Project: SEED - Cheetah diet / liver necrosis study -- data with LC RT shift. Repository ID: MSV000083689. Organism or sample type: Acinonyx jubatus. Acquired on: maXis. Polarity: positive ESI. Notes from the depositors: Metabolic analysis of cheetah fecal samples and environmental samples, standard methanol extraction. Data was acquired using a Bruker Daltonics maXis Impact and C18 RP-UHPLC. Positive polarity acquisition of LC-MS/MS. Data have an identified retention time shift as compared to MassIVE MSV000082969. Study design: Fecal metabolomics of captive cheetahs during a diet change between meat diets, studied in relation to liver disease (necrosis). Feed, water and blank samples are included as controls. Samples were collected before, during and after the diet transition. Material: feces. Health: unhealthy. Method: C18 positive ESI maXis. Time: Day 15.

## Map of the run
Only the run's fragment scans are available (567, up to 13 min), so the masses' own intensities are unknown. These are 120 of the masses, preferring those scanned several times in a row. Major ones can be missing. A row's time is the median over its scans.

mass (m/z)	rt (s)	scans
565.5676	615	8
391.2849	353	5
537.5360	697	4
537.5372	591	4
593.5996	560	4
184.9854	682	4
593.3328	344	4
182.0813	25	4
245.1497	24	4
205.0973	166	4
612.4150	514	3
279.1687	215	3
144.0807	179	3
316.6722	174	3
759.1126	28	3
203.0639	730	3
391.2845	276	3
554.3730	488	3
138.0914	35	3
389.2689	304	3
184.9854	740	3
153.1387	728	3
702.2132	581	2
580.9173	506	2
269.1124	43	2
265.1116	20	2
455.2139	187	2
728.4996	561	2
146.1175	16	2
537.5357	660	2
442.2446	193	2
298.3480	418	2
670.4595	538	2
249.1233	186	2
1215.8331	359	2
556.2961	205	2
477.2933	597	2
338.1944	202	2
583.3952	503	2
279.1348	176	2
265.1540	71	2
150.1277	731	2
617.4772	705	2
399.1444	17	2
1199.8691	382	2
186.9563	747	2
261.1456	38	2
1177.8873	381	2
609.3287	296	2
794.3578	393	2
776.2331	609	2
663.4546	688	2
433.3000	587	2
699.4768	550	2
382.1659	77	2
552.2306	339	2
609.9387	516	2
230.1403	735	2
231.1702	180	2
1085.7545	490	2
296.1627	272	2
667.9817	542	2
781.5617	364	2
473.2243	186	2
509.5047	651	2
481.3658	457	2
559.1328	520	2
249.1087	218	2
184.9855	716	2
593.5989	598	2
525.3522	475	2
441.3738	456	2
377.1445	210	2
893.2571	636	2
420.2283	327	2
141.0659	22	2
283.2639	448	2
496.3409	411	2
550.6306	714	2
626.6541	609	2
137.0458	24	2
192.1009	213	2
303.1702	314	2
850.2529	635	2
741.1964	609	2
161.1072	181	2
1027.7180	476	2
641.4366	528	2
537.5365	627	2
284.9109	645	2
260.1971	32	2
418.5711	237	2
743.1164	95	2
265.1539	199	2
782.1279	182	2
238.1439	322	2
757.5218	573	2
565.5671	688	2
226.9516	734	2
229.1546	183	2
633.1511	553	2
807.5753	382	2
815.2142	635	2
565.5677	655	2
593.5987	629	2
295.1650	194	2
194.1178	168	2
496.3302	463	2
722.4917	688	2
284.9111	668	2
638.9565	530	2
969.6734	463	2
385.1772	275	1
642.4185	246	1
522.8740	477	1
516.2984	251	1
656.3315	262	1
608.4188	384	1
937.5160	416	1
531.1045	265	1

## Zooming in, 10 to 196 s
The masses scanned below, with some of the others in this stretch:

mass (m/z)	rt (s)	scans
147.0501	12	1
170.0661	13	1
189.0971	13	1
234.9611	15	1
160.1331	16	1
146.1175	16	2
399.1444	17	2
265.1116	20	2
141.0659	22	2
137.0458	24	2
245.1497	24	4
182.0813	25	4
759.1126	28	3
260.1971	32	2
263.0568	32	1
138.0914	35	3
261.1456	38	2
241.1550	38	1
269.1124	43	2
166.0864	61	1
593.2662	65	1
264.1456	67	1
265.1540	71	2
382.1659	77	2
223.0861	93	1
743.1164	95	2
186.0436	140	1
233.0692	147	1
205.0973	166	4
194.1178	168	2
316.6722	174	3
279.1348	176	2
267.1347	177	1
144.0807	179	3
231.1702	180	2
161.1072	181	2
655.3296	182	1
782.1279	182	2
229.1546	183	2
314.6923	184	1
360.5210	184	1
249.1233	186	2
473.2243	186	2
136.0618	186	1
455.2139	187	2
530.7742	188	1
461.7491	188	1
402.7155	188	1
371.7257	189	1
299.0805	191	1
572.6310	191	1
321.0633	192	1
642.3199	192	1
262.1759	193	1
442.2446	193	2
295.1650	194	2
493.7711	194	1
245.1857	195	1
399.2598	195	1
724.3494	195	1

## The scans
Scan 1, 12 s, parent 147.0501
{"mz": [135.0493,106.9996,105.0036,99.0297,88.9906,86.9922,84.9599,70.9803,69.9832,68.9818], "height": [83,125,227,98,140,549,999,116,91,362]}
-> Mass differences fit C3H6 to 105.0036.

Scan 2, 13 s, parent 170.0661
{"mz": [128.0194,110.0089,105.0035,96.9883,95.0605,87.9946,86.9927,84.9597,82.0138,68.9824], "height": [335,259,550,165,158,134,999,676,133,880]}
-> Mass differences fit C3H6 to 128.0194.

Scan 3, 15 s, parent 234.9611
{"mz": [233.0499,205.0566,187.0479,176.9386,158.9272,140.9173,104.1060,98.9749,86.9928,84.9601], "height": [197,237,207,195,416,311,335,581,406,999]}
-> Reads as inorganic or metal-containing ion. This scan alone may not settle the call.

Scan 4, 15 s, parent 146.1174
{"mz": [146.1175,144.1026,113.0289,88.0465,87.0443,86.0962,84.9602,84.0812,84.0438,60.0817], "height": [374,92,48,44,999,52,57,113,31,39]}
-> [M]+ of C7H16NO2; best candidate, uncertain: Acetylcholine, CC(=O)OCC[N+](C)(C)C.
Candidates for C7H16NO2 [M]+, with the chance of each: Acetylcholine, CC(=O)OCC[N+](C)(C)C, p=0.57; Deoxycarnitine, C[N+](C)(C)CCCC(=O)O, p=0.09; something else, p=0.34
Peak formulas, by exact mass: 84.0812 C5H10N+ (C2H6O2 lost); 86.0962 C5H12N+ (C2H4O2 lost); 87.0443 C4H7O2+ (C3H9N lost); 146.1175 C7H16NO2+ precursor

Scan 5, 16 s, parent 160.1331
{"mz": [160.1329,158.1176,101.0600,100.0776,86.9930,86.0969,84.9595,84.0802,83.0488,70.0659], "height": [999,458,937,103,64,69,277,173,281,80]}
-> Composition C8H18NO2+; not identified further. This scan alone may not settle the call.
Peak formulas, by exact mass: 70.0659 C4H8N+ (C4H10O2 lost); 83.0488 C5H7O+; 84.0802 C5H10N+ (C3H8O2 lost); 86.0969 C5H12N+ (C3H6O2 lost); 101.0600 C5H9O2+ (C3H9N lost); 160.1329 C8H18NO2+ precursor

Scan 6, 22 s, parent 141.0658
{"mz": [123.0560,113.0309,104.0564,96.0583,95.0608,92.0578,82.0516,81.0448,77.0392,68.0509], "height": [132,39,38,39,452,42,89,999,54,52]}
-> Likely imidazole propionate, O=C(O)CCc1c[nH]cn1 (C6H8N2O2, [M+H]+).
Candidates for C6H8N2O2 [M+H]+, with the chance of each: imidazole propionate, O=C(O)CCc1c[nH]cn1, p=0.70; something else, p=0.30
Peak formulas, by exact mass: 81.0448 C4H5N2+ (piece *Cc1c[nH]cn1); 95.0608 C5H7N2+ (CH2O2 lost); 123.0560 C6H7N2O+ (H2O lost)

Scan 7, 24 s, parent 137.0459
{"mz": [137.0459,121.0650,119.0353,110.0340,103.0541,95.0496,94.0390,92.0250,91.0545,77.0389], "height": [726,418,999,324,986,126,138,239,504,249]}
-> Likely Hypoxanthine, Oc1ncnc2nc[nH]c12 (C5H4N4O, [M+H]+).

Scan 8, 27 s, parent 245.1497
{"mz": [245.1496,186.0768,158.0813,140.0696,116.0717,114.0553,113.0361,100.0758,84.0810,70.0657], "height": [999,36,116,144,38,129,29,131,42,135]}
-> C11H21N2O4+; most likely C11H21N2O4 as [M]+. No structure assigned.
Candidates for C11H21N2O4 [M]+, with the chance of each: C[N+](C)(C)C(CO)C(=O)N1CCCC1C(=O)O (in silico), p=0.18; something else, p=0.82
Peak formulas, by exact mass: 70.0657 C4H8N+; 84.0810 C5H10N+; 100.0758 C5H10NO+; 114.0553 C5H8NO2+; 158.0813 C7H12NO3+ (C4H9NO lost); 186.0768 C8H12NO4+ (C3H9N lost); 245.1496 C11H21N2O4+ precursor

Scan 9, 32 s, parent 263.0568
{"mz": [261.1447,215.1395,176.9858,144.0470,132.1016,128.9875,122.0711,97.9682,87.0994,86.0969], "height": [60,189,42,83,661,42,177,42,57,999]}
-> No annotation.

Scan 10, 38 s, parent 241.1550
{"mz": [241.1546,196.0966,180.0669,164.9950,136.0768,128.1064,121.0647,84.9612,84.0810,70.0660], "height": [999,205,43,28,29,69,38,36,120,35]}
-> Tentative composition C12H21N2O3+.
Peak formulas, by exact mass: 70.0660 C4H8N+; 84.0810 C5H10N+; 121.0647 C8H9O+; 128.1064 C7H14NO+; 196.0966 C10H14NO3+ (C2H7N lost); 241.1546 C12H21N2O3+ precursor

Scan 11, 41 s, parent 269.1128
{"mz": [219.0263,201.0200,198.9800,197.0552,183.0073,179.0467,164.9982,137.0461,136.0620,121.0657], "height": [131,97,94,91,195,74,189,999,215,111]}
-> Tentative composition C12H17N2O5+. This scan alone may not settle the call.

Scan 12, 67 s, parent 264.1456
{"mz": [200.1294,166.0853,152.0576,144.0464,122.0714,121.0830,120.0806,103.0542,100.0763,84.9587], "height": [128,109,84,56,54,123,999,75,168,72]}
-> C11H22NO6+; most likely C11H21NO6 as [M+H]+. No structure assigned. This scan alone may not settle the call.
Peak formulas, by exact mass: 100.0763 C5H10NO+; 103.0542 C8H7+; 120.0806 C8H10N+; 166.0853 C9H12NO2+

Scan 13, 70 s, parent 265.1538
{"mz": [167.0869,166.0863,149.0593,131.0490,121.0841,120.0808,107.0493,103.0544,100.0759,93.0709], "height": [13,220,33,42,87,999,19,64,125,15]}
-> [M+H]+ of C14H20N2O3; a weak lead is 2-(5-aminopentanoylamino)-3-phenylpropanoic acid, NCCCCC(=O)NC(Cc1ccccc1)C(=O)O or something close to it. Class: Carboxylic acids and derivatives.
Candidates for C14H20N2O3 [M+H]+, with the chance of each: 2-(5-aminopentanoylamino)-3-phenylpropanoic acid, NCCCCC(=O)NC(Cc1ccccc1)C(=O)O, p=0.24; 2-(4-aminopentanoylamino)-3-phenylpropanoic acid, CC(N)CCC(=O)NC(Cc1ccccc1)C(=O)O, p=0.11; 2-[(4-amino-2-methylbutanoyl)amino]-3-phenylpropanoic acid, CC(CCN)C(=O)NC(Cc1ccccc1)C(=O)O, p=0.04; something else, p=0.61
Peak formulas, by exact mass: 100.0759 C5H10NO+; 103.0544 C8H7+; 120.0808 C8H10N+; 131.0490 C9H7O+; 166.0863 C9H12NO2+ (C5H9NO lost)

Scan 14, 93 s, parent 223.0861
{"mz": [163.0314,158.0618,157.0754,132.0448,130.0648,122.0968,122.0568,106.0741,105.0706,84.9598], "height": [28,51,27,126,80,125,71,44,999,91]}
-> Tentative composition C14H11N2O+.

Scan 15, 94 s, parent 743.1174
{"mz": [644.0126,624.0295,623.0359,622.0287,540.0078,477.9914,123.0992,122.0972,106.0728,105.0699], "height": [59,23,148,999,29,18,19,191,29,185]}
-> Low-mass fragments fit 122.0972 C8H12N+, 105.0699 C8H9+.

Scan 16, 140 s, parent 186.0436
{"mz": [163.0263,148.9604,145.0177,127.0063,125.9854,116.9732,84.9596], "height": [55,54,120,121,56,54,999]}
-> Probably not a sample metabolite as such: calcium adduct ion, CaC6H12NO3+.

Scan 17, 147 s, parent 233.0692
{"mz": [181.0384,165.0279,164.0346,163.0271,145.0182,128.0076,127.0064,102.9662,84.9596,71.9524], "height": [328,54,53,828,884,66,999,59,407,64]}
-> Probably not a sample metabolite as such: calcium adduct ion, CaC8H17O5+.

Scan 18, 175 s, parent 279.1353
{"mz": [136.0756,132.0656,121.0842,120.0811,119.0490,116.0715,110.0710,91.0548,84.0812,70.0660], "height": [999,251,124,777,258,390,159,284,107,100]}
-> [M+H]+ of C14H18N2O4; a weak lead is tyrosyl-proline, NC(Cc1ccc(O)cc1)C(=O)N1CCCC1C(=O)O or something close to it.
Peak formulas, by exact mass: 70.0660 C4H8N+; 84.0812 C5H10N+; 91.0548 C7H7+; 116.0715 C5H10NO2+; 119.0490 C8H7O+; 120.0811 C8H10N+; 132.0656 C5H10NO3+; 136.0756 C8H10NO+

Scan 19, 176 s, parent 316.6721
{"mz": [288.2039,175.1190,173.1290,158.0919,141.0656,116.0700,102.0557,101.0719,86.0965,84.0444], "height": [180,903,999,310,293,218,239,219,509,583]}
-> Low-mass fragments fit 116.0700 C5H10NO2+, 102.0557 C4H8NO2+, 86.0965 C5H12N+, 84.0444 C4H6NO+. Possible markers: 86.0965 (leucine or isoleucine immonium), 84.0444 (glutamate or glutamine fragment).

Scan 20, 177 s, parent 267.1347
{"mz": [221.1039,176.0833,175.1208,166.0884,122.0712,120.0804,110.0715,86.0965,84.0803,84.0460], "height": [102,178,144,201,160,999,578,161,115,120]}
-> [M+H]+ of C13H18N2O4; a weak lead is H-Thr-Phe-OH, CC(O)C(N)C(=O)NC(Cc1ccccc1)C(=O)O or something close to it. Class: Carboxylic acids and derivatives.
Candidates for C13H18N2O4 [M+H]+, with the chance of each: H-Thr-Phe-OH, CC(O)C(N)C(=O)NC(Cc1ccccc1)C(=O)O, p=0.21; something else, p=0.79
Peak formulas, by exact mass: 84.0803 C5H10N+; 86.0965 C5H12N+; 120.0804 C8H10N+; 176.0833 C11H12O2+•; 221.1039 C12H15NO3+•

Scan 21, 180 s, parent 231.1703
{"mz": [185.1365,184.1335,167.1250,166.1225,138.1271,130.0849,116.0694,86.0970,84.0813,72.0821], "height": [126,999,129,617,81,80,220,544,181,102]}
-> C11H23N2O3+; most likely C11H22N2O3 as [M+H]+. No structure assigned. This scan alone may not settle the call.
Peak formulas, by exact mass: 84.0813 C5H10N+; 86.0970 C5H12N+; 138.1271 C9H16N+ (C2H7NO3 lost); 166.1225 C10H16NO+; 184.1335 C10H18NO2+ (CH5NO lost)

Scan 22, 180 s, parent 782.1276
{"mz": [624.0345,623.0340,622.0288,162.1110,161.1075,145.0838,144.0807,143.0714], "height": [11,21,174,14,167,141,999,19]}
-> Low-mass fragments fit 161.1075 C10H13N2+, 144.0807 C10H10N+.

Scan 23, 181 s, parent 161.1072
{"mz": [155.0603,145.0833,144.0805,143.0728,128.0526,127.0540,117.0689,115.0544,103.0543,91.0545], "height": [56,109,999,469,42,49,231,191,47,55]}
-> Likely Tryptamine, NCCc1c[nH]c2ccccc12 (C10H12N2, [M+H]+). Class: Indoles and derivatives.
Candidates for C10H12N2 [M+H]+, with the chance of each: Tryptamine, NCCc1c[nH]c2ccccc12, p=0.83; something else, p=0.17
Peak formulas, by exact mass: 91.0545 C7H7+ (C3H6N2 lost); 103.0543 C8H7+ (C2H6N2 lost); 115.0544 C9H7+ (CH6N2 lost); 117.0689 C9H9+ (CH4N2 lost); 143.0728 C10H9N+•; 144.0805 C10H10N+ (NH3 lost)

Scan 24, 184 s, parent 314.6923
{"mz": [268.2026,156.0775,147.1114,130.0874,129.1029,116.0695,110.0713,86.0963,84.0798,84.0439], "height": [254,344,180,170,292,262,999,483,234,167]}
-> Low-mass fragments fit 110.0713 C5H8N3+, 86.0963 C5H12N+, 84.0439 C4H6NO+. Possible markers: 110.0713 (histidine immonium), 86.0963 (leucine or isoleucine immonium), 84.0439 (glutamate or glutamine fragment).

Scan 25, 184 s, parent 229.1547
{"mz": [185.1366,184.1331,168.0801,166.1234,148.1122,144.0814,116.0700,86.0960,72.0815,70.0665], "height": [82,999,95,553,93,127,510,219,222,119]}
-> C11H21N2O3+; most likely C11H20N2O3 as [M+H]+. No structure assigned.
Peak formulas, by exact mass: 72.0815 C4H10N+; 86.0960 C5H12N+; 116.0700 C5H10NO2+; 144.0814 C10H10N+; 148.1122 C10H14N+; 166.1234 C10H16NO+ (CH5NO2 lost); 184.1331 C10H18NO2+ (CH3NO lost)

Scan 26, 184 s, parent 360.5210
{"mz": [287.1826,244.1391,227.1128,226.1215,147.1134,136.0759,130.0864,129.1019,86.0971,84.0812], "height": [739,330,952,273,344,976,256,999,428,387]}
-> Low-mass fragments fit 136.0759 C8H10NO+, 130.0864 C6H12NO2+, 86.0971 C5H12N+, 84.0812 C5H10N+. Possible markers: 136.0759 (tyrosine immonium), 86.0971 (leucine or isoleucine immonium), 84.0812 (lysine or pipecolate immonium).

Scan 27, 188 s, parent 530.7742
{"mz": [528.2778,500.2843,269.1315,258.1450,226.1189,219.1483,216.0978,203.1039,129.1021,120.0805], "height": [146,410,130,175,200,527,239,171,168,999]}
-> Low-mass fragments fit 120.0805 C8H10N+. Possible markers: 120.0805 (phenylalanine immonium).

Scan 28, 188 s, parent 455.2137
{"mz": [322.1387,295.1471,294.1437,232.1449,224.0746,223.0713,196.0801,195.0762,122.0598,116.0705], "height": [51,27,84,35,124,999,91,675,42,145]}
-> Tentative composition C20H31N4O8+. This ion alone may not settle the call.
Peak formulas, by exact mass: 116.0705 C5H10NO2+; 122.0598 C7H8NO+; 195.0762 C9H11N2O3+; 223.0713 C10H11N2O4+; 294.1437 C14H20N3O4+; 322.1387 C15H20N3O5+

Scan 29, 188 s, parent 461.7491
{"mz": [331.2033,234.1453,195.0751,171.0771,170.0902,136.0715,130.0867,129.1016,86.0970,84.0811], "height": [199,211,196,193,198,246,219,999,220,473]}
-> Low-mass fragments fit 130.0867 C6H12NO2+, 86.0970 C5H12N+, 84.0811 C5H10N+. Possible markers: 86.0970 (leucine or isoleucine immonium), 84.0811 (lysine or pipecolate immonium).

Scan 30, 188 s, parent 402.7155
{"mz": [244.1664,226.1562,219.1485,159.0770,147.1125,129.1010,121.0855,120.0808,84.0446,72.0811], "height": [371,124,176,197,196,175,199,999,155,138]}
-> Low-mass fragments fit 147.1125 C6H15N2O2+, 120.0808 C8H10N+, 84.0446 C4H6NO+, 72.0811 C4H10N+. Possible markers: 120.0808 (phenylalanine immonium), 84.0446 (glutamate or glutamine fragment).

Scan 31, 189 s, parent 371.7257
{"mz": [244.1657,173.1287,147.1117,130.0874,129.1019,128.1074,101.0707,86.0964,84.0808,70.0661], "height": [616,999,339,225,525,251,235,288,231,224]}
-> Low-mass fragments fit 128.1074 C7H14NO+, 101.0707 C4H9N2O+, 86.0964 C5H12N+, 84.0808 C5H10N+. Possible markers: 86.0964 (leucine or isoleucine immonium), 84.0808 (lysine or pipecolate immonium).

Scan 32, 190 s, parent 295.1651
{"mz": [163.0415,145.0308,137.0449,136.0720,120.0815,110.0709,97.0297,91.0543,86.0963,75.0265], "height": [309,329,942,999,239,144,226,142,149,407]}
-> Composition C15H23N2O4+; not identified further. This scan alone may not settle the call.

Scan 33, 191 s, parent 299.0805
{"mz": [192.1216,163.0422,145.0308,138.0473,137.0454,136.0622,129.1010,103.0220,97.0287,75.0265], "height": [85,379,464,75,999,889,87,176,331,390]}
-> Likely 5'-Methylthioinosine, CSCC1OC(n2cnc3c(=O)[nH]cnc32)C(O)C1O or a close isomer (C11H14N4O4S, [M+H]+).
Candidates for C11H14N4O4S [M+H]+, with the chance of each: 5'-Methylthioinosine, CSCC1OC(n2cnc3c(=O)[nH]cnc32)C(O)C1O, p=0.37; something else, p=0.63
Peak formulas, by exact mass: 75.0265 C3H7S+; 97.0287 C5H5O2+; 103.0220 C4H7OS+; 136.0622 C7H8N2O+•; 137.0454 C5H5N4O+; 163.0422 C6H11O3S+

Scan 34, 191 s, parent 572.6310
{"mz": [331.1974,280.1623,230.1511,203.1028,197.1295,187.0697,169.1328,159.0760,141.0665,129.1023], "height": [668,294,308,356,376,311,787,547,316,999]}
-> Low-mass fragments fit 159.0760 C6H11N2O3+, 129.1023 C6H13N2O+.

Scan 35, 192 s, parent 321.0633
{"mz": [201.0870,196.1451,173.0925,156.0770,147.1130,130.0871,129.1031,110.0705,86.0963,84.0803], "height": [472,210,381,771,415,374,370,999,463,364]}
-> Elutes with scan 33, and together they fit one molecule, C11H14N4O4S, as [M+H]+ there and [M+Na]+ here. Likely 5'-Methylthioinosine, CSCC1OC(n2cnc3c(=O)[nH]cnc32)C(O)C1O (C11H14N4O4S, [M+Na]+). This ion alone may not settle the call.
Peak formulas, by exact mass: 84.0803 C5H10N+; 86.0963 C5H12N+; 130.0871 C6H12NO2+; 156.0770 C6H10N3O2+; 173.0925 C7H13N2O3+; 201.0870 C8H13N2O4+

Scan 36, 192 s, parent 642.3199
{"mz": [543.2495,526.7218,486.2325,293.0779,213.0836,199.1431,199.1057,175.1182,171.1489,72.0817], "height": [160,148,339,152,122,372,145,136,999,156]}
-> No confident match or formula.

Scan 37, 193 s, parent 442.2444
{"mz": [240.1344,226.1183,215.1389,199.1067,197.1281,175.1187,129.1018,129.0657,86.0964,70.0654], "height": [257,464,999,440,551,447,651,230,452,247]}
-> Low-mass fragments fit 129.0657 C5H9N2O2+, 86.0964 C5H12N+, 70.0654 C4H8N+. Possible markers: 86.0964 (leucine or isoleucine immonium), 70.0654 (proline immonium). Ranked ion formulas (unconfirmed): C23H32N5O4+ 0.17.

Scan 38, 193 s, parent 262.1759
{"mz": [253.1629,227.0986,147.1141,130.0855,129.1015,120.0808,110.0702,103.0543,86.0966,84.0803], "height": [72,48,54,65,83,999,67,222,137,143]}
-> Low-mass fragments fit 86.0966 C5H12N+, 84.0803 C5H10N+. Ranked ion formulas (unconfirmed): C11H24N3O4+ 0.36.

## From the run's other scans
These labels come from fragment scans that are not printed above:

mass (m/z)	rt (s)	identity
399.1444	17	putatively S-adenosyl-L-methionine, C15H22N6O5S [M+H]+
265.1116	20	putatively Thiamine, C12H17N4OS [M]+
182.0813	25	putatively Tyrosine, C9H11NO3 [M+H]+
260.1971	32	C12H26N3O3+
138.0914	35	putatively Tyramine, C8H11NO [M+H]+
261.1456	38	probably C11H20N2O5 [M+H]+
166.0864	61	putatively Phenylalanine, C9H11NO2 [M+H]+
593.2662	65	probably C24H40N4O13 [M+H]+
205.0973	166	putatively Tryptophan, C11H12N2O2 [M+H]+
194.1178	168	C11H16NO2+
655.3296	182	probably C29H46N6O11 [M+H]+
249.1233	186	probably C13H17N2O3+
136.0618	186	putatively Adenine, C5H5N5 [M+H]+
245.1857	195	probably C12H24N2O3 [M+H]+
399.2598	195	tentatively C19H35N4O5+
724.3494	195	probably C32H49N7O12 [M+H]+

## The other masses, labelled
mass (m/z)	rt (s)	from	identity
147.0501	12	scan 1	not assigned
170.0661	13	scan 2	not assigned
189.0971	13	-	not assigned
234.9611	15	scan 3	probably an inorganic or metal-containing ion
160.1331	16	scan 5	probably C8H18NO2+
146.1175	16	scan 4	tentatively Acetylcholine, C7H16NO2 [M]+
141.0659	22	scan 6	likely imidazole propionate, C6H8N2O2 [M+H]+
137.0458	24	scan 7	likely Hypoxanthine, C5H4N4O [M+H]+
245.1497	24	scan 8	probably C11H21N2O4 [M]+
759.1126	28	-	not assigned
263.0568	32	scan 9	not assigned
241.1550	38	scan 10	tentatively C12H21N2O3+
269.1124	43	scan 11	tentatively C12H17N2O5+
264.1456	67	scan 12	probably C11H21NO6 [M+H]+
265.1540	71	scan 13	tentatively 2-(5-aminopentanoylamino)-3-phenylpropanoic acid or an isomer, C14H20N2O3 [M+H]+
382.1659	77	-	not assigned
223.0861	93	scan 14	tentatively C14H11N2O+
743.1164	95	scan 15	not assigned
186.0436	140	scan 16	probably a calcium adduct ion
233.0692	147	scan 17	probably a calcium adduct ion
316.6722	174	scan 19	not assigned
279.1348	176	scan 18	tentatively tyrosyl-proline or an isomer, C14H18N2O4 [M+H]+
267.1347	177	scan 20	tentatively H-Thr-Phe-OH or an isomer, C13H18N2O4 [M+H]+
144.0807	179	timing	probably [M+H-NH3]+ of the molecule that gives 161.1072 (likely Tryptamine)
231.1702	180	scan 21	probably C11H22N2O3 [M+H]+
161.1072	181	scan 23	likely Tryptamine, C10H12N2 [M+H]+
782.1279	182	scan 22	not assigned
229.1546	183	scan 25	probably C11H20N2O3 [M+H]+
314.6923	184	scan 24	not assigned
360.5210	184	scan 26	not assigned
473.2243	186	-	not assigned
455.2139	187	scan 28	tentatively C20H31N4O8+
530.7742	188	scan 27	not assigned
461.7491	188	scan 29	not assigned
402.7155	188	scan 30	not assigned
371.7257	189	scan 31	not assigned
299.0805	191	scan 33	likely 5'-Methylthioinosine or an isomer, C11H14N4O4S [M+H]+
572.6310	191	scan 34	not assigned
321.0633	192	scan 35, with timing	probably [M+Na]+ of the molecule that gives 299.0805 (likely 5'-Methylthioinosine or an isomer)
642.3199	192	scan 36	not assigned
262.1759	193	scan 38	not assigned
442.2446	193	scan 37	not assigned
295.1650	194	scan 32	probably C15H23N2O4+
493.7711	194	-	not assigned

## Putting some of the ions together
- At 181 s, 2 masses probably come from one molecule, likely Tryptamine (C10H12N2): 161.1072 [M+H]+ and 144.0807 [M+H-NH3]+.
- At 191 s, 2 masses probably come from one molecule, likely 5'-Methylthioinosine or an isomer (C11H14N4O4S): 299.0805 [M+H]+ and 321.0633 [M+Na]+.